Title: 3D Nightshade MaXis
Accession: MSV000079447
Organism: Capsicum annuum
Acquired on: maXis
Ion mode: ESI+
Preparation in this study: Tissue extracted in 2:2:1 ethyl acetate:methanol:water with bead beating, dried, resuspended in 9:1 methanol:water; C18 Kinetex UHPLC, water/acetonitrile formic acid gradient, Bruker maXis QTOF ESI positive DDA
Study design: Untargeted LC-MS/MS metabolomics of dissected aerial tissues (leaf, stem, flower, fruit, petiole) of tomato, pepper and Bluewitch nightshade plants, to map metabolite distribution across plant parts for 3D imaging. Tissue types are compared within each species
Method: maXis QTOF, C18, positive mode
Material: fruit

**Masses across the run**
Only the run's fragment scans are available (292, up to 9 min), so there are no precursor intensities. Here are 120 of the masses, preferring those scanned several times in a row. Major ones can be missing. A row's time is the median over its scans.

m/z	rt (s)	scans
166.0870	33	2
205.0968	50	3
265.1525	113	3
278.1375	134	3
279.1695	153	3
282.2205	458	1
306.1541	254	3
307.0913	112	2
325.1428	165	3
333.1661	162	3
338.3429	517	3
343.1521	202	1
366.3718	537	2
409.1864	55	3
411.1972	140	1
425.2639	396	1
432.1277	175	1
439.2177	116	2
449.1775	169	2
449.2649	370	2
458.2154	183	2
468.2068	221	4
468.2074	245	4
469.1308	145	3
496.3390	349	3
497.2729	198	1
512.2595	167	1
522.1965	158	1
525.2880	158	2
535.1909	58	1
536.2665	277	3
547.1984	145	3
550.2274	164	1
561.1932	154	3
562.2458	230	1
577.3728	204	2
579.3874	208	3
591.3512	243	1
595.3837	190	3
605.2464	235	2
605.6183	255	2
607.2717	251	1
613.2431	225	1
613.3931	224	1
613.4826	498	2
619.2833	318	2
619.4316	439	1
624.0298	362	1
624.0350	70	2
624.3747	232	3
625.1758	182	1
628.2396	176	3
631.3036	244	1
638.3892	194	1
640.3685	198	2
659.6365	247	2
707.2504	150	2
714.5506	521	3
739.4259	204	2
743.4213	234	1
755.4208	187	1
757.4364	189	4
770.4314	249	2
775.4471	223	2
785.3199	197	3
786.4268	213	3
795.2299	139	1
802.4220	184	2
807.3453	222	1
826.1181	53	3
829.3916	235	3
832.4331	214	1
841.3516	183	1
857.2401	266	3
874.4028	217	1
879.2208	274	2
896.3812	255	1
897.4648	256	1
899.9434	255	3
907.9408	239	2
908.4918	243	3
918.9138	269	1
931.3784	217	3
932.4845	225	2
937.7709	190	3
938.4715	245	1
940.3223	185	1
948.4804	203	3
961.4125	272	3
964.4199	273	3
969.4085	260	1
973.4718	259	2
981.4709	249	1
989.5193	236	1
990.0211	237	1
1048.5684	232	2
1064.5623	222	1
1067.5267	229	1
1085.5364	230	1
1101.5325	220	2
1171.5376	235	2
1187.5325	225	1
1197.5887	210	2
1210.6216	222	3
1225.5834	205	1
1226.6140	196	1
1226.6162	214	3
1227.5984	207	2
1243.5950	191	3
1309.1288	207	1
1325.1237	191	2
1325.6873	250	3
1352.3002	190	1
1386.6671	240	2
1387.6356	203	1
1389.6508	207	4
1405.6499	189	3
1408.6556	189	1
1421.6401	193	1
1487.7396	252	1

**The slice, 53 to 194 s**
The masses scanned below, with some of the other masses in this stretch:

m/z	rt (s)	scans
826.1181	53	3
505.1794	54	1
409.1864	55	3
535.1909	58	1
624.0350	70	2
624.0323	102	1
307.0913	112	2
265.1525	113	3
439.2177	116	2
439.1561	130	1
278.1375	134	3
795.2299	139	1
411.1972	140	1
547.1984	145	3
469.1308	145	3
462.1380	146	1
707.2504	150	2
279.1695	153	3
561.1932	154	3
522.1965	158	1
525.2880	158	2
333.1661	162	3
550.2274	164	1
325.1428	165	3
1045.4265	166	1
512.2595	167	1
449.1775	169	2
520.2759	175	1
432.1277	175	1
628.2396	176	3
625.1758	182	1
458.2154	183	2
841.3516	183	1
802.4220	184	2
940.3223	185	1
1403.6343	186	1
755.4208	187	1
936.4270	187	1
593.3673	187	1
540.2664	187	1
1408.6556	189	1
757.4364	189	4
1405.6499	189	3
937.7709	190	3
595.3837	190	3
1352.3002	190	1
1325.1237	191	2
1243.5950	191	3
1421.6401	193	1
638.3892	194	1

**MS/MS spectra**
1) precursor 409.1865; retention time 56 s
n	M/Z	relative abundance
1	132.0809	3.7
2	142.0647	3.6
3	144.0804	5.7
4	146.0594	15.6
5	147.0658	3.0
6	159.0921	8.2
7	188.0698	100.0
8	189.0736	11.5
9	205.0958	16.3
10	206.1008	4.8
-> The ion is C22H25N4O4+. Estimated probability 0.99. Likely class: Indoles and derivatives.
Annotated peaks: 144.0804 = C10H10N+; 146.0594 = C9H8NO+; 159.0921 = C10H11N2+; 188.0698 = C11H10NO2+; 205.0958 = C11H13N2O2+

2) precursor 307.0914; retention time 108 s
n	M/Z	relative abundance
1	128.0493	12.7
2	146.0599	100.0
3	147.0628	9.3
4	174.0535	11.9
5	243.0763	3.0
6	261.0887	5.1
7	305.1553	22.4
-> [M+H]+ of C14H14N2O6, probably 2-oxindole-3-acetyl-aspartic acid, O=C(O)CC(NC(=O)CC1C(=O)Nc2ccccc21)C(=O)O. Estimated probability 0.73. Likely class: Carboxylic acids and derivatives.
Annotated peaks: 128.0493 = C9H6N+ (loss of C5H9NO6); 146.0599 = C9H8NO+ (loss of C5H7NO5); 174.0535 = C10H8NO2+ (loss of C4H7NO4); 261.0887 = C13H13N2O4+ (loss of CH2O2)
Candidates for C14H14N2O6 [M+H]+, with the chance of each: 2-oxindole-3-acetyl-aspartic acid, O=C(O)CC(NC(=O)CC1C(=O)Nc2ccccc21)C(=O)O 0.73; none of these 0.27

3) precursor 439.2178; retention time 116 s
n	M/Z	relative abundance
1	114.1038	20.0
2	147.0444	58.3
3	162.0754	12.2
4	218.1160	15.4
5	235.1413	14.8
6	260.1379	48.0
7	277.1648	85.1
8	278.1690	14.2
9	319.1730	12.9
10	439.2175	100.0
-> Ion C20H31N4O7+, likely [M+H]+ of C20H30N4O7; structure open. Estimated probability 0.97. Likely class: Cinnamic acids and derivatives.
Annotated peaks: 147.0444 = C9H7O2+; 162.0754 = C6H12NO4+; 260.1379 = C14H18N3O2+ (loss of C6H13NO5); 319.1730 = C15H27O7+ (loss of C5H4N4); 439.2175 = C20H31N4O7+ (precursor)
Candidates for C20H30N4O7 [M+H]+, with the chance of each: N=C(NCCCCNC(=O)C=Cc1ccc(O)cc1)NC1OC(CO)C(O)C(O)C1O (in silico) 0.15; none of these 0.85

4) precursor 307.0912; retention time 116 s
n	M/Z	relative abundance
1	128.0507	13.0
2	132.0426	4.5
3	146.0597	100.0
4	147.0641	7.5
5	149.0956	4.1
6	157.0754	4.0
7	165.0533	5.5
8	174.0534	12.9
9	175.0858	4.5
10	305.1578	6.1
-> [M+H]+ of C14H14N2O6, probably 2-oxindole-3-acetyl-aspartic acid, O=C(O)CC(NC(=O)CC1C(=O)Nc2ccccc21)C(=O)O. Estimated probability 0.73. Likely class: Carboxylic acids and derivatives.
Annotated peaks: 128.0507 = C9H6N+ (loss of C5H9NO6); 146.0597 = C9H8NO+ (loss of C5H7NO5); 149.0956 = C10H13O+ (loss of C4H2N2O5); 157.0754 = C10H9N2+ (loss of C4H6O6); 165.0533 = C9H9O3+ (loss of C5H6N2O3); 174.0534 = C10H8NO2+ (loss of C4H7NO4); 175.0858 = C10H11N2O+ (loss of C4H4O5)
Candidates for C14H14N2O6 [M+H]+, with the chance of each: 2-oxindole-3-acetyl-aspartic acid, O=C(O)CC(NC(=O)CC1C(=O)Nc2ccccc21)C(=O)O 0.73; none of these 0.27

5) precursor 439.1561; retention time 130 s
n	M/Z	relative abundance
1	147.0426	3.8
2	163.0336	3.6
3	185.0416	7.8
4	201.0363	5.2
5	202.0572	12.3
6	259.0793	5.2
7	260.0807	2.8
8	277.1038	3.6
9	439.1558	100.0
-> Ion C19H28NaO10+, likely [M+Na]+ of C19H28O10; structure open. Estimated probability 0.95.
Annotated peaks: 147.0426 = C7H8NaO2+; 185.0416 = C6H10NaO5+; 201.0363 = C6H10NaO6+; 277.1038 = C13H18NaO5+ (loss of C6H10O5); 439.1558 = C19H28NaO10+ (precursor)
Candidates for C19H28O10 [M+Na]+, with the chance of each: COc1cc(C=CCO)ccc1OC(CO)COC1OC(CO)C(O)C(O)C1O 0.41; none of these 0.59

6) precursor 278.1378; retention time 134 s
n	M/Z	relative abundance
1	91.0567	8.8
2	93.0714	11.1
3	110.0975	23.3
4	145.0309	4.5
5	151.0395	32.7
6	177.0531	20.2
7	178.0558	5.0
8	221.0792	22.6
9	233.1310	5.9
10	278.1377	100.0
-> [M+H]+ of C15H19NO4; probably Convolidine, COc1cc(C(=O)OC2CC3CCC(C2)N3)ccc1O or a near isomer. Estimated probability 0.78. Likely class: Benzene and substituted derivatives.
Annotated peaks: 110.0975 = C7H12N+ (loss of C8H8O4); 151.0395 = C8H7O3+ (loss of C7H13NO); 177.0531 = C10H9O3+ (loss of C5H11NO); 221.0792 = C12H13O4+ (loss of C3H7N); 278.1377 = C15H20NO4+ (precursor)
Candidates for C15H19NO4 [M+H]+, with the chance of each: Convolidine, COc1cc(C(=O)OC2CC3CCC(C2)N3)ccc1O 0.48; none of these 0.52

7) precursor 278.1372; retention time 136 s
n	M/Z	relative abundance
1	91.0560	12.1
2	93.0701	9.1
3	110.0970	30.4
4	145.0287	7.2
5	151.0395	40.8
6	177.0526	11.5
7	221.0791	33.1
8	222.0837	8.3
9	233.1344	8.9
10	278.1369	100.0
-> [M+H]+ of C15H19NO4; probably Convolidine, COc1cc(C(=O)OC2CC3CCC(C2)N3)ccc1O or a near isomer. Estimated probability 0.78. Likely class: Benzene and substituted derivatives.
Annotated peaks: 93.0701 = C7H9+ (loss of C8H11NO4); 110.0970 = C7H12N+ (loss of C8H8O4); 145.0287 = C9H5O2+ (loss of C6H15NO2); 151.0395 = C8H7O3+ (loss of C7H13NO); 221.0791 = C12H13O4+ (loss of C3H7N); 278.1369 = C15H20NO4+ (precursor)
Candidates for C15H19NO4 [M+H]+, with the chance of each: Convolidine, COc1cc(C(=O)OC2CC3CCC(C2)N3)ccc1O 0.48; none of these 0.52

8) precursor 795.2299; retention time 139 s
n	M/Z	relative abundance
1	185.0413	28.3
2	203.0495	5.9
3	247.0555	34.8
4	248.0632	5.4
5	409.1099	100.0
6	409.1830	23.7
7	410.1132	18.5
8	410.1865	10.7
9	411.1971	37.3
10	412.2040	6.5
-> Tentative composition C34H44NaO20+. Estimated probability 0.56.
Annotated peaks: 185.0413 = C6H10NaO5+

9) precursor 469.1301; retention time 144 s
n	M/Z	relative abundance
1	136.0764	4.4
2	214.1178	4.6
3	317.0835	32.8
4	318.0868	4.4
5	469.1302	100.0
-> The ion is C19H26NaO12+. A better scan would help confirm this. Estimated probability 0.93.
Annotated peaks: 317.0835 = C11H18NaO9+ (loss of C8H8O3); 469.1302 = C19H26NaO12+ (precursor)
Candidates for C19H26O12 [M+Na]+, with the chance of each: Gaultherin, COC(=O)c1ccccc1OC1OC(COC2OCC(O)C(O)C2O)C(O)C(O)C1O 0.21; Bungeiside D, CC(=O)c1ccc(OC2OC(COC3OCC(O)C(O)C3O)C(O)C(O)C2O)cc1O 0.13; Cinnacasolide A, COC(=O)c1cccc(OC2OC(COC3OCC(O)(CO)C3O)C(O)C(O)C2O)c1 0.07; COc1ccc(C=O)c(OC2OC(COC3OCC(O)C(O)C3O)C(O)C(O)C2O)c1 0.06; none of these 0.53

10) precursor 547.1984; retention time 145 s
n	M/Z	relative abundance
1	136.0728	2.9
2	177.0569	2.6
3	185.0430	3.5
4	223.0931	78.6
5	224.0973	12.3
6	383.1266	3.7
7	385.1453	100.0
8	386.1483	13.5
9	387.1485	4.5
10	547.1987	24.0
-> Ion C22H36NaO14+, likely [M+Na]+ of C22H36O14; structure open. Estimated probability 0.98.
Annotated peaks: 223.0931 = C10H16NaO4+; 385.1453 = C16H26NaO9+ (loss of C6H10O5); 547.1987 = C22H36NaO14+ (precursor)

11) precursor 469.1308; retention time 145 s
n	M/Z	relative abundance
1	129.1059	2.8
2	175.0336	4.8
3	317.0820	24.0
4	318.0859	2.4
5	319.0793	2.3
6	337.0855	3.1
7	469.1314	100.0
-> [M+Na]+ of C19H26O12; probably Gaultherin, COC(=O)c1ccccc1OC1OC(COC2OCC(O)C(O)C2O)C(O)C(O)C1O or a near isomer. Estimated probability 0.88. Likely class: Organooxygen compounds.
Annotated peaks: 317.0820 = C11H18NaO9+ (loss of C8H8O3); 469.1314 = C19H26NaO12+ (precursor)
Candidates for C19H26O12 [M+Na]+, with the chance of each: Gaultherin, COC(=O)c1ccccc1OC1OC(COC2OCC(O)C(O)C2O)C(O)C(O)C1O 0.40; none of these 0.60

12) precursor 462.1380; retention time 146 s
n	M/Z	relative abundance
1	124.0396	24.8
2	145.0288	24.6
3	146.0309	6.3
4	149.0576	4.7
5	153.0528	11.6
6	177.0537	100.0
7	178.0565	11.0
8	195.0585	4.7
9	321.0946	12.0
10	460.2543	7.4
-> Ion C22H24NO10+, likely [M+H]+ of C22H23NO10; structure open. Estimated probability 0.93. Likely class: Cinnamic acids and derivatives.
Annotated peaks: 124.0396 = C6H6NO2+; 145.0288 = C9H5O2+; 177.0537 = C10H9O3+; 321.0946 = C16H17O7+ (loss of C6H7NO3)
Candidates for C22H23NO10 [M+H]+, with the chance of each: COc1cc(C=CC(=O)OCC2OC(OC(=O)c3cccnc3)C(O)C(O)C2O)ccc1O (in silico) 0.10; COc1cc(C=CC(=O)OCC2OC([n+]3cccc(C(=O)[O-])c3)C(O)C(O)C2O)ccc1O (in silico) 0.06; none of these 0.84

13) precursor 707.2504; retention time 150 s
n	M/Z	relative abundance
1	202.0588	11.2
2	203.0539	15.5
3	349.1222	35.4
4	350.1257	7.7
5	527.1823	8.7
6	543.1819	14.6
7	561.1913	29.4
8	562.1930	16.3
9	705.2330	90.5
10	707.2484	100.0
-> Ion C32H44NaO16+, likely [M+Na]+ of C32H44O16; structure open. Estimated probability 0.93.
Annotated peaks: 543.1819 = C26H32NaO11+ (loss of C6H12O5); 561.1913 = C26H34NaO12+ (loss of C6H10O4); 707.2484 = C32H44NaO16+ (precursor)

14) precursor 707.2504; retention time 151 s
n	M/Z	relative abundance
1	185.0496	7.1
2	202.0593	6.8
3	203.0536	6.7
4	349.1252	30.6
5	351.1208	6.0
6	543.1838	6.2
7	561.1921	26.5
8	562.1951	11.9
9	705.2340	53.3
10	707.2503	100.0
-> Ion C32H44NaO16+, likely [M+Na]+ of C32H44O16; structure open. Estimated probability 0.93.
Annotated peaks: 543.1838 = C26H32NaO11+ (loss of C6H12O5); 561.1921 = C26H34NaO12+ (loss of C6H10O4); 707.2503 = C32H44NaO16+ (precursor)

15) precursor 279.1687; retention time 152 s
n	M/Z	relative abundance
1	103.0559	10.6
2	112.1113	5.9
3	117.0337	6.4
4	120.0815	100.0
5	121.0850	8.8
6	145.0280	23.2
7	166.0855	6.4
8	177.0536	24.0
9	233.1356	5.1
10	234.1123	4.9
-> Tentatively 2-[[(2S)-2-amino-3-phenylpropanoyl]amino]hexanoic acid, CCCCC(NC(=O)C(N)Cc1ccccc1)C(=O)O or a related isomer (C15H22N2O3, [M+H]+). Estimated probability 0.52. Likely class: Carboxylic acids and derivatives.
Annotated peaks: 112.1113 = C7H14N+ (loss of C8H9NO3); 117.0337 = C8H5O+ (loss of C7H18N2O2); 120.0815 = C8H10N+ (loss of C7H13NO3); 145.0280 = C9H5O2+; 166.0855 = C9H12NO2+ (loss of C6H11NO); 177.0536 = C10H9O3+ (loss of C5H14N2); 234.1123 = C13H16NO3+ (loss of C2H7N)

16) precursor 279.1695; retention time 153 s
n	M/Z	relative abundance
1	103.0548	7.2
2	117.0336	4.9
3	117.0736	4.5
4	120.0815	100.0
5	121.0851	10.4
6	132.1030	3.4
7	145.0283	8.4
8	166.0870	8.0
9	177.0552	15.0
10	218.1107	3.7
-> Tentatively 2-[[(2S)-2-amino-3-phenylpropanoyl]amino]hexanoic acid, CCCCC(NC(=O)C(N)Cc1ccccc1)C(=O)O or a related isomer (C15H22N2O3, [M+H]+). Estimated probability 0.52. Likely class: Carboxylic acids and derivatives.
Annotated peaks: 103.0548 = C8H7+ (loss of C7H16N2O3); 117.0336 = C8H5O+ (loss of C7H18N2O2); 120.0815 = C8H10N+ (loss of C7H13NO3); 145.0283 = C9H5O2+; 166.0870 = C9H12NO2+ (loss of C6H11NO); 177.0552 = C10H9O3+ (loss of C5H14N2)

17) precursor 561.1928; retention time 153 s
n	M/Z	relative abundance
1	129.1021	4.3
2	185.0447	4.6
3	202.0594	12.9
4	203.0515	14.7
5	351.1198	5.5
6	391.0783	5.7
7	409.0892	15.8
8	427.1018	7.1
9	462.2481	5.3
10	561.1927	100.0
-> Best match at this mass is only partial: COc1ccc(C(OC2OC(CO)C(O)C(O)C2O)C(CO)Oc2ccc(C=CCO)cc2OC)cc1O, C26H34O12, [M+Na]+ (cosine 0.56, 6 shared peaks).

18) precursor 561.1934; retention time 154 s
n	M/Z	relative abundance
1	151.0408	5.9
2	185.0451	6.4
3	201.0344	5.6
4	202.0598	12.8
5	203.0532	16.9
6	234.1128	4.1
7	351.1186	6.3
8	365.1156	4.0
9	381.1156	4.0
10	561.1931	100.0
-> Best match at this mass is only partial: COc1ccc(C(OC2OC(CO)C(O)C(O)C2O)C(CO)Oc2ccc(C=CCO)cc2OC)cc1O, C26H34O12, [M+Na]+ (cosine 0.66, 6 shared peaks).

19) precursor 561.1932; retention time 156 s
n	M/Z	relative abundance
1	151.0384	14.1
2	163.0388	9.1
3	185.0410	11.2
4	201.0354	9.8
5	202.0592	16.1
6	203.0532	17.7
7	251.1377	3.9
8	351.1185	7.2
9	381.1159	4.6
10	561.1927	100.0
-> COc1ccc(C(OC2OC(CO)C(O)C(O)C2O)C(CO)Oc2ccc(C=CCO)cc2OC)cc1O or a close isomer (C26H34O12, [M+Na]+). Estimated probability 0.98.
Annotated peaks: 151.0384 = C8H7O3+; 163.0388 = C9H7O3+; 185.0410 = C6H10NaO5+; 201.0354 = C6H10NaO6+; 351.1185 = C19H20NaO5+; 561.1927 = C26H34NaO12+ (precursor)
Candidates for C26H34O12 [M+Na]+, with the chance of each: COc1ccc(C(OC2OC(CO)C(O)C(O)C2O)C(CO)Oc2ccc(C=CCO)cc2OC)cc1O 0.44; COc1cc(C(OC2OC(CO)C(O)C(O)C2O)C(CO)Oc2ccc(C=CCO)cc2OC)ccc1O 0.13; COc1cc(C(O)C(COC2OC(CO)C(O)C(O)C2O)Oc2ccc(C=CCO)cc2OC)ccc1O 0.05; none of these 0.38

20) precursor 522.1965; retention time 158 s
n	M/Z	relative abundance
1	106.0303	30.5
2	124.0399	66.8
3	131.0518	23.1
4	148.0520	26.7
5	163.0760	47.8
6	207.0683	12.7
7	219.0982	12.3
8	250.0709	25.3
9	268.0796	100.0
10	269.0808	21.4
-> Tentative composition C25H32NO11+. Estimated probability 0.71.
Annotated peaks: 124.0399 = C6H6NO2+; 163.0760 = C10H11O2+; 250.0709 = C12H12NO5+; 268.0796 = C12H14NO6+

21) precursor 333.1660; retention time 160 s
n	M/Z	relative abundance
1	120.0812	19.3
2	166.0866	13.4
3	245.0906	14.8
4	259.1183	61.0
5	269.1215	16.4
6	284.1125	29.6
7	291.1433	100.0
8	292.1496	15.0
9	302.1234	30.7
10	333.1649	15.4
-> Tentative composition C15H21N6O3+. Estimated probability 0.71.
Annotated peaks: 120.0812 = C8H10N+; 166.0866 = C9H12NO2+ (loss of C6H9N5O); 259.1183 = C13H15N4O2+ (loss of C2H6N2O); 284.1125 = C14H14N5O2+; 291.1433 = C14H19N4O3+ (loss of CH2N2); 302.1234 = C14H16N5O3+ (loss of CH5N); 333.1649 = C15H21N6O3+ (precursor)

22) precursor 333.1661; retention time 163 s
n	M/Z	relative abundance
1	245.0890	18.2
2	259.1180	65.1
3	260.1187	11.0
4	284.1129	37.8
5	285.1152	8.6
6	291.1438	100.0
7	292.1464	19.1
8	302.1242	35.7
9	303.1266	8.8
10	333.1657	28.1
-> Ion C15H21N6O3+, likely [M+H]+ of C15H20N6O3; structure open. Estimated probability 0.70.
Annotated peaks: 259.1180 = C13H15N4O2+ (loss of C2H6N2O); 284.1129 = C14H14N5O2+; 291.1438 = C14H19N4O3+ (loss of CH2N2); 302.1242 = C14H16N5O3+ (loss of CH5N); 333.1657 = C15H21N6O3+ (precursor)

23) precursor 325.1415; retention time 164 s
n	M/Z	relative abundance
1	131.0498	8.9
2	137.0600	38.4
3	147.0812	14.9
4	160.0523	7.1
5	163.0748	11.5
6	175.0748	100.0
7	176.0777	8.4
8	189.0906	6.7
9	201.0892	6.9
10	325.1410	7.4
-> The ion is C20H21O4+. Estimated probability 0.99.
Annotated peaks: 131.0498 = C9H7O+ (loss of C11H14O3); 137.0600 = C8H9O2+ (loss of C12H12O2); 147.0812 = C10H11O+ (loss of C10H10O3); 163.0748 = C10H11O2+ (loss of C10H10O2); 175.0748 = C11H11O2+ (loss of C9H10O2); 189.0906 = C12H13O2+ (loss of C8H8O2); 201.0892 = C13H13O2+ (loss of C7H8O2); 325.1410 = C20H21O4+ (precursor)
Candidates for C20H22O5 [M+H-H2O]+, with the chance of each: COc1cc(C=CCOCC=Cc2ccc(O)c(OC)c2)ccc1O 0.10; COc1cc(C2CCc3cc(C=CCO)cc(OC)c3O2)ccc1O 0.05; none of these 0.85

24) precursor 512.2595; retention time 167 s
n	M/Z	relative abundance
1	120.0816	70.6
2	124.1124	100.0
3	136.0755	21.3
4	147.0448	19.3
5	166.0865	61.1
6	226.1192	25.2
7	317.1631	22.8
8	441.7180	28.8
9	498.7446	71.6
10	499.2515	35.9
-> Low-mass fragments fit 124.1124 C8H14N+, 120.0816 C8H10N+. Often a marker: 120.0816 (phenylalanine immonium); isomers are possible.

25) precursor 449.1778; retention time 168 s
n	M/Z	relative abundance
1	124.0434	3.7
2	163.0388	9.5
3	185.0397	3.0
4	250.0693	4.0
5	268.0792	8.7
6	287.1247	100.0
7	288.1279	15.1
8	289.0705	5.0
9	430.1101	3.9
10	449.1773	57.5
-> Tentative composition C21H30NaO9+. Estimated probability 0.70.
Annotated peaks: 163.0388 = C9H7O3+; 287.1247 = C15H20NaO4+ (loss of C6H10O5); 289.0705 = C13H14NaO6+ (loss of C8H16O3); 449.1773 = C21H30NaO9+ (precursor)

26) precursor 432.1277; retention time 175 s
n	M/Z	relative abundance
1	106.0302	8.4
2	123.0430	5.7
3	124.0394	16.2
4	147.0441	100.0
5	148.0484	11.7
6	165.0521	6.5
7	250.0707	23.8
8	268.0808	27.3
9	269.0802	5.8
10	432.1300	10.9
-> Ion C21H22NO9+, likely [M+H]+ of C21H21NO9; structure open. Estimated probability 0.92.
Annotated peaks: 123.0430 = C7H7O2+; 124.0394 = C6H6NO2+; 147.0441 = C9H7O2+; 250.0707 = C12H12NO5+ (loss of C9H10O4); 268.0808 = C12H14NO6+ (loss of C9H8O3); 269.0802 = C16H13O4+ (loss of C5H9NO5); 432.1300 = C21H22NO9+ (precursor)
Candidates for C21H21NO9 [M+H]+, with the chance of each: O=C(C=Cc1ccc(O)cc1)OC1OC(COC(=O)c2cccnc2)C(O)C(O)C1O (in silico) 0.15; O=C(C=Cc1ccc(O)cc1)OCC1OC(OC(=O)c2cccnc2)C(O)C(O)C1O (in silico) 0.04; none of these 0.81

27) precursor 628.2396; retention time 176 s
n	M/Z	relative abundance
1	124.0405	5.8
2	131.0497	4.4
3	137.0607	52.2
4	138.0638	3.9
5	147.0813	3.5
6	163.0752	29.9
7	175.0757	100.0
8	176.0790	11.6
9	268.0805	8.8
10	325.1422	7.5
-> The ion is C32H38NO12+. Estimated probability 0.92.
Annotated peaks: 124.0405 = C6H6NO2+; 131.0497 = C9H7O+; 137.0607 = C8H9O2+; 163.0752 = C10H11O2+; 175.0757 = C11H11O2+; 268.0805 = C12H14NO6+; 325.1422 = C20H21O4+

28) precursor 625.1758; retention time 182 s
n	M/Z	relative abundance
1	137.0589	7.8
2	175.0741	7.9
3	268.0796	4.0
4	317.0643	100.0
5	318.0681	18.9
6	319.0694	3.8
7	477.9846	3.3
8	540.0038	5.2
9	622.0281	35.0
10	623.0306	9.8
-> The ion is C28H33O16+. Estimated probability 1.00. Likely class: Flavonoids.
Annotated peaks: 137.0589 = C8H9O2+; 175.0741 = C11H11O2+; 317.0643 = C16H13O7+

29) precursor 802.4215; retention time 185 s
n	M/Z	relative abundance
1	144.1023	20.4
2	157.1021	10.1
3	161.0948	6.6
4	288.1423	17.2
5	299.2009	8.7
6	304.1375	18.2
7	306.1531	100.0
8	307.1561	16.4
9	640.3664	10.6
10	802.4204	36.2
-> Neutral losses: C6H10O5 to 640.3664. Low-mass fragments fit 157.1021 C12H13+.

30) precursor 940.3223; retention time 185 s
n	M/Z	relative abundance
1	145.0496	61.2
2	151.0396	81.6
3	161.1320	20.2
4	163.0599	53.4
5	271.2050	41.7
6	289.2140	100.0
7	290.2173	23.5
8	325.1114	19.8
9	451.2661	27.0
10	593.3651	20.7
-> Unknown.

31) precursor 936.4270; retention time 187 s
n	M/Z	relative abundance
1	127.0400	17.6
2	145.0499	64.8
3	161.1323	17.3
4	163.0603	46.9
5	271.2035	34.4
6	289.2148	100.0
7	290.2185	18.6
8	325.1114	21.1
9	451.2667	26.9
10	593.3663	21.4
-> Unknown.

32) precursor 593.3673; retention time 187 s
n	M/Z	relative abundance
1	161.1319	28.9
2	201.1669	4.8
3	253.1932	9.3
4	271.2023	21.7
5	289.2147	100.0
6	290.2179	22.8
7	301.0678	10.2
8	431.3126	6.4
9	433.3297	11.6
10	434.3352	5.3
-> The ion is C33H53O9+. Estimated probability 0.98. Likely class: Steroids and steroid derivatives.
Annotated peaks: 253.1932 = C19H25+; 289.2147 = C19H29O2+; 431.3126 = C27H43O4+ (loss of C6H10O5); 433.3297 = C27H45O4+ (loss of C6H8O5)

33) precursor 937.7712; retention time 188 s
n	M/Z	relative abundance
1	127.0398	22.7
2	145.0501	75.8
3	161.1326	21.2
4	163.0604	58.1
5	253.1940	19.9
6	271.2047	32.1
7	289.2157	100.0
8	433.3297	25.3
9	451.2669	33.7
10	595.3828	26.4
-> Not annotated.

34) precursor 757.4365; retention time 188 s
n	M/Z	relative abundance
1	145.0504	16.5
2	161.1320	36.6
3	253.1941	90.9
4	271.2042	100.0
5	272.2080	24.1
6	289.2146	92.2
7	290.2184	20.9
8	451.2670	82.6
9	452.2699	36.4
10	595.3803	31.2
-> Tentatively CC1CCC2(OC1)OC1CC3C4CC(OC5OC(CO)C(OC6OC(CO)C(O)C(O)C6O)C(O)C5O)C5CC(O)CCC5(C)C4CCC3(C)C1C2C or a related isomer (C39H64O14, [M+H]+). Estimated probability 0.51. Likely class: Steroids and steroid derivatives.
Annotated peaks: 145.0504 = C6H9O4+; 253.1941 = C19H25+; 271.2042 = C19H27O+; 289.2146 = C19H29O2+; 451.2670 = C25H39O7+; 595.3803 = C33H55O9+ (loss of C6H10O5)

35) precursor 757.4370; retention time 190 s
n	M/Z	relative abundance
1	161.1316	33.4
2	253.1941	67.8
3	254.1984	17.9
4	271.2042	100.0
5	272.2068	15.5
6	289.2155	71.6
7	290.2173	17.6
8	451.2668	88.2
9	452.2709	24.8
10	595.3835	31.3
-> Tentatively CC1CCC2(OC1)OC1CC3C4CC(OC5OC(CO)C(OC6OC(CO)C(O)C(O)C6O)C(O)C5O)C5CC(O)CCC5(C)C4CCC3(C)C1C2C or a related isomer (C39H64O14, [M+H]+). Estimated probability 0.51. Likely class: Steroids and steroid derivatives.
Annotated peaks: 253.1941 = C19H25+; 271.2042 = C19H27O+; 289.2155 = C19H29O2+; 451.2668 = C25H39O7+; 595.3835 = C33H55O9+ (loss of C6H10O5)

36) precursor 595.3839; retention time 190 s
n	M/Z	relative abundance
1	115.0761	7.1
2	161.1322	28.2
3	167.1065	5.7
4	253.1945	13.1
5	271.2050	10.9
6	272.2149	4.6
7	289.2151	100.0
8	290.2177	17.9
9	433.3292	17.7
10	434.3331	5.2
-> Ion C33H55O9+, likely [M+H]+ of C33H54O9; structure open. Estimated probability 0.93. Likely class: Steroids and steroid derivatives.
Annotated peaks: 115.0761 = C6H11O2+; 167.1065 = C10H15O2+; 253.1945 = C19H25+; 271.2050 = C19H27O+; 289.2151 = C19H29O2+; 433.3292 = C27H45O4+ (loss of C6H10O5)

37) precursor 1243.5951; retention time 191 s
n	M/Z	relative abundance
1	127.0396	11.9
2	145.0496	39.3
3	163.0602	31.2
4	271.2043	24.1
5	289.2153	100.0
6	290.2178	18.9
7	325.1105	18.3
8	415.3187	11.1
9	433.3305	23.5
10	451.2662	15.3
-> Tentatively CC1CCC2(OC1)OC1CC3C4CCC5CC(OC6OC(CO)C(O)C(OC7OC(CO)C(OC8OC(CO)C(O)C(OC9OC(CO)C(O)C(O)C9O)C8OC8OC(CO)C(O)C(O)C8O)C(O)C7O)C6O)C(O)CC5(C)C4CCC3(C)C1C2C or a related isomer (C57H94O29, [M+H]+). Estimated probability 0.52. Likely class: Steroids and steroid derivatives.
Annotated peaks: 127.0396 = C6H7O3+; 145.0496 = C6H9O4+; 163.0602 = C6H11O5+; 271.2043 = C19H27O+; 289.2153 = C19H29O2+; 325.1105 = C12H21O10+; 415.3187 = C27H43O3+; 433.3305 = C27H45O4+

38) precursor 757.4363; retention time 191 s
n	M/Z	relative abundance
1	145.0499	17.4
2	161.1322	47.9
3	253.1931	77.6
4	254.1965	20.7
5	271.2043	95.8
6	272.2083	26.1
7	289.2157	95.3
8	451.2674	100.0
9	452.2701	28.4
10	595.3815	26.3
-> Tentatively CC1CCC2(OC1)OC1CC3C4CC(OC5OC(CO)C(OC6OC(CO)C(O)C(O)C6O)C(O)C5O)C5CC(O)CCC5(C)C4CCC3(C)C1C2C or a related isomer (C39H64O14, [M+H]+). Estimated probability 0.51. Likely class: Steroids and steroid derivatives.
Annotated peaks: 145.0499 = C6H9O4+; 253.1931 = C19H25+; 271.2043 = C19H27O+; 289.2157 = C19H29O2+; 451.2674 = C25H39O7+; 595.3815 = C33H55O9+ (loss of C6H10O5)

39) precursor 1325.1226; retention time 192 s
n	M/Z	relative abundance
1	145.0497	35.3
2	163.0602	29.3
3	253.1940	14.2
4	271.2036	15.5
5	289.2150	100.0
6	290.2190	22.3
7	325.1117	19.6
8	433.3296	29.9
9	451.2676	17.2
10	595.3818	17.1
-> Not annotated.

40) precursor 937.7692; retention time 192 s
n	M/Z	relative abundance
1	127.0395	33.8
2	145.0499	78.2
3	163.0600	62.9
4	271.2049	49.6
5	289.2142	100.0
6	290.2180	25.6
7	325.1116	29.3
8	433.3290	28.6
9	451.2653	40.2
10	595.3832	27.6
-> Unknown.

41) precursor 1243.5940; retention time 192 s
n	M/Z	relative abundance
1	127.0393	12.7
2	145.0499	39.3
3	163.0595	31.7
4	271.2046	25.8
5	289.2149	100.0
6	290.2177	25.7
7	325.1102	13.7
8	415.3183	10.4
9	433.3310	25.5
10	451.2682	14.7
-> Tentatively CC1CCC2(OC1)OC1CC3C4CCC5CC(OC6OC(CO)C(O)C(OC7OC(CO)C(OC8OC(CO)C(O)C(OC9OC(CO)C(O)C(O)C9O)C8OC8OC(CO)C(O)C(O)C8O)C(O)C7O)C6O)C(O)CC5(C)C4CCC3(C)C1C2C or a related isomer (C57H94O29, [M+H]+). Estimated probability 0.52. Likely class: Steroids and steroid derivatives.
Annotated peaks: 127.0393 = C6H7O3+; 145.0499 = C6H9O4+; 163.0595 = C6H11O5+; 271.2046 = C19H27O+; 289.2149 = C19H29O2+; 325.1102 = C12H21O10+; 415.3183 = C27H43O3+; 433.3310 = C27H45O4+; 451.2682 = C25H39O7+

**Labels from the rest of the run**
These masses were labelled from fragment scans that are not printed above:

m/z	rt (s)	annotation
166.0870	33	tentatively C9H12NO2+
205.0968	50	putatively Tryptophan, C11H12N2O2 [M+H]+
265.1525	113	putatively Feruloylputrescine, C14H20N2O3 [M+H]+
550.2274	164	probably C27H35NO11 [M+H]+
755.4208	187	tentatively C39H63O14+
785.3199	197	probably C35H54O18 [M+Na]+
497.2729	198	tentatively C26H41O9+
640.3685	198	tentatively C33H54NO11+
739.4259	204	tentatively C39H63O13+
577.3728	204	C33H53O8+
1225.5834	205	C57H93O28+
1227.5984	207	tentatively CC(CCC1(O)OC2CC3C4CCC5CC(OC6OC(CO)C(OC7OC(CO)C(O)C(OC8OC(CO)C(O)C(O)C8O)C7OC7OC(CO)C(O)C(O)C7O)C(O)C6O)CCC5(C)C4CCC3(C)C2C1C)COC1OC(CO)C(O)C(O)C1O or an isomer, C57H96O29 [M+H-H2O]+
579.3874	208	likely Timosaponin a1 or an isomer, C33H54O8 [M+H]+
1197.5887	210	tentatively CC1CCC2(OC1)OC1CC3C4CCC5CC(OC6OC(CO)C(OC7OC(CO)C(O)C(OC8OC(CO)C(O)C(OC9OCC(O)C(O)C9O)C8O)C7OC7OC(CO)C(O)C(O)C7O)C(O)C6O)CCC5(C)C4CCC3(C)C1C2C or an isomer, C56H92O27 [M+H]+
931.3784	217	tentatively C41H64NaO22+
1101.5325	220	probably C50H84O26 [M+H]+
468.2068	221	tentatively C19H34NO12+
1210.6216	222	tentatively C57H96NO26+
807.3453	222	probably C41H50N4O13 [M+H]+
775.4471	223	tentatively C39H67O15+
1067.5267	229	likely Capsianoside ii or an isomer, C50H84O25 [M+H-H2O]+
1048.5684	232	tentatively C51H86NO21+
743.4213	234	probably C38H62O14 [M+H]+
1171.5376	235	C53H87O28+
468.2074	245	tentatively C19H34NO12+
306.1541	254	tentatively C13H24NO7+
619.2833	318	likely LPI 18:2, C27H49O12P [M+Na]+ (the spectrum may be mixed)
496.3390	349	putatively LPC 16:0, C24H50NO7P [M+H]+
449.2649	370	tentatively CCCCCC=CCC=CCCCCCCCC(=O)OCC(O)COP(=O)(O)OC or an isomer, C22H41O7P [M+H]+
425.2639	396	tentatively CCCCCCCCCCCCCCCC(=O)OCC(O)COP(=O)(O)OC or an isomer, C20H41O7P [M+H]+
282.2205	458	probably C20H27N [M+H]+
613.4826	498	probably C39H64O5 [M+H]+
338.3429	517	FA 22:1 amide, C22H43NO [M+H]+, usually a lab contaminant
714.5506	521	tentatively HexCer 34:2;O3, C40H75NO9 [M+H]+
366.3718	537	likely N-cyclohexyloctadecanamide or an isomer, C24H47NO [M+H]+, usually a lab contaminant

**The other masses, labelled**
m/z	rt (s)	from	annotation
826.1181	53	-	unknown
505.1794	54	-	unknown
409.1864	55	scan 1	C22H25N4O4+
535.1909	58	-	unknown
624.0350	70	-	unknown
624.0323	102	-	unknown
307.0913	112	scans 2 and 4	likely 2-oxindole-3-acetyl-aspartic acid, C14H14N2O6 [M+H]+
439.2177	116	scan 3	probably C20H30N4O7 [M+H]+
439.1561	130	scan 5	probably C19H28O10 [M+Na]+
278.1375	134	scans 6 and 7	likely Convolidine or an isomer, C15H19NO4 [M+H]+
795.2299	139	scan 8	tentatively C34H44NaO20+
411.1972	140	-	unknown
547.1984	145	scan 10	probably C22H36O14 [M+Na]+
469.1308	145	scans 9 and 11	likely Gaultherin or an isomer, C19H26O12 [M+Na]+
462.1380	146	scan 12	probably C22H23NO10 [M+H]+
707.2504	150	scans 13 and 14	probably C32H44O16 [M+Na]+
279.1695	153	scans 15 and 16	tentatively 2-[[(2S)-2-amino-3-phenylpropanoyl]amino]hexanoic acid or an isomer, C15H22N2O3 [M+H]+
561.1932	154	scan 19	COc1ccc(C(OC2OC(CO)C(O)C(O)C2O)C(CO)Oc2ccc(C=CCO)cc2OC)cc1O or an isomer, C26H34O12 [M+Na]+
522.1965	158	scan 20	tentatively C25H32NO11+
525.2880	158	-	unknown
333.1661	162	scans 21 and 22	probably C15H20N6O3 [M+H]+
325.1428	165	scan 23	C20H21O4+
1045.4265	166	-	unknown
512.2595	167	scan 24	unknown
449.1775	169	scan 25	tentatively C21H30NaO9+
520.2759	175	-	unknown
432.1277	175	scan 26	probably C21H21NO9 [M+H]+
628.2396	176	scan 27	C32H38NO12+
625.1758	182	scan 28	C28H33O16+
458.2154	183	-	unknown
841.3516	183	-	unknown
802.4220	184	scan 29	unknown
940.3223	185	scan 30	unknown
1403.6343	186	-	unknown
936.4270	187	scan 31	unknown
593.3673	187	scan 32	C33H53O9+
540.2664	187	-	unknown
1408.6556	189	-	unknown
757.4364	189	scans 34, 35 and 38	tentatively CC1CCC2(OC1)OC1CC3C4CC(OC5OC(CO)C(OC6OC(CO)C(O)C(O)C6O)C(O)C5O)C5CC(O)CCC5(C)C4CCC3(C)C1C2C or an isomer, C39H64O14 [M+H]+
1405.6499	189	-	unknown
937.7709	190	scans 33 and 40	unknown
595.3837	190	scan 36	probably C33H54O9 [M+H]+
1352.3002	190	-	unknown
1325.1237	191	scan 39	unknown
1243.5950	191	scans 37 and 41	tentatively CC1CCC2(OC1)OC1CC3C4CCC5CC(OC6OC(CO)C(O)C(OC7OC(CO)C(OC8OC(CO)C(O)C(OC9OC(CO)C(O)C(O)C9O)C8OC8OC(CO)C(O)C(O)C8O)C(O)C7O)C6O)C(O)CC5(C)C4CCC3(C)C1C2C or an isomer, C57H94O29 [M+H]+
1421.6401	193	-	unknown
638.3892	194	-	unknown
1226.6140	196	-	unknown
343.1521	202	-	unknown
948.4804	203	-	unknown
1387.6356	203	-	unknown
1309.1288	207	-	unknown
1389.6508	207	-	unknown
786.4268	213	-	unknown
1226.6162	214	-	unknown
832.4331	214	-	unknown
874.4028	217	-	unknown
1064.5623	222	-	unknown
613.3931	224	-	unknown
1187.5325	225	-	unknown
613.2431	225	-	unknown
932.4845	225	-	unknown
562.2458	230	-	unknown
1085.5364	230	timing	probably [M+H]+ of the molecule that gives 1067.5267 (likely Capsianoside ii or an isomer)
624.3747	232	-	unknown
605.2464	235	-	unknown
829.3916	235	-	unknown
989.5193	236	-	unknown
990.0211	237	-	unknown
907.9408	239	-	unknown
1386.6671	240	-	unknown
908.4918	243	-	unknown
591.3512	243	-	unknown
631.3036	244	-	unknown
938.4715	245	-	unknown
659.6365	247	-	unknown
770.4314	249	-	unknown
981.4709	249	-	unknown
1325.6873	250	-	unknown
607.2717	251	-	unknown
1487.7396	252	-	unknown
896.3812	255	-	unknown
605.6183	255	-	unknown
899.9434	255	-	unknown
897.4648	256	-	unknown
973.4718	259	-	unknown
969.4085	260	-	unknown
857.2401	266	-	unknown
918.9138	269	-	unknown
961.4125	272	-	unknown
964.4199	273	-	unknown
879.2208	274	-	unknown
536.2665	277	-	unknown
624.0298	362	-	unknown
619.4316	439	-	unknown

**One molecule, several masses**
- At 229 s, 2 masses probably come from one molecule, likely Capsianoside ii or an isomer (C50H84O25): 1067.5267 [M+H-H2O]+ and 1085.5364 [M+H]+.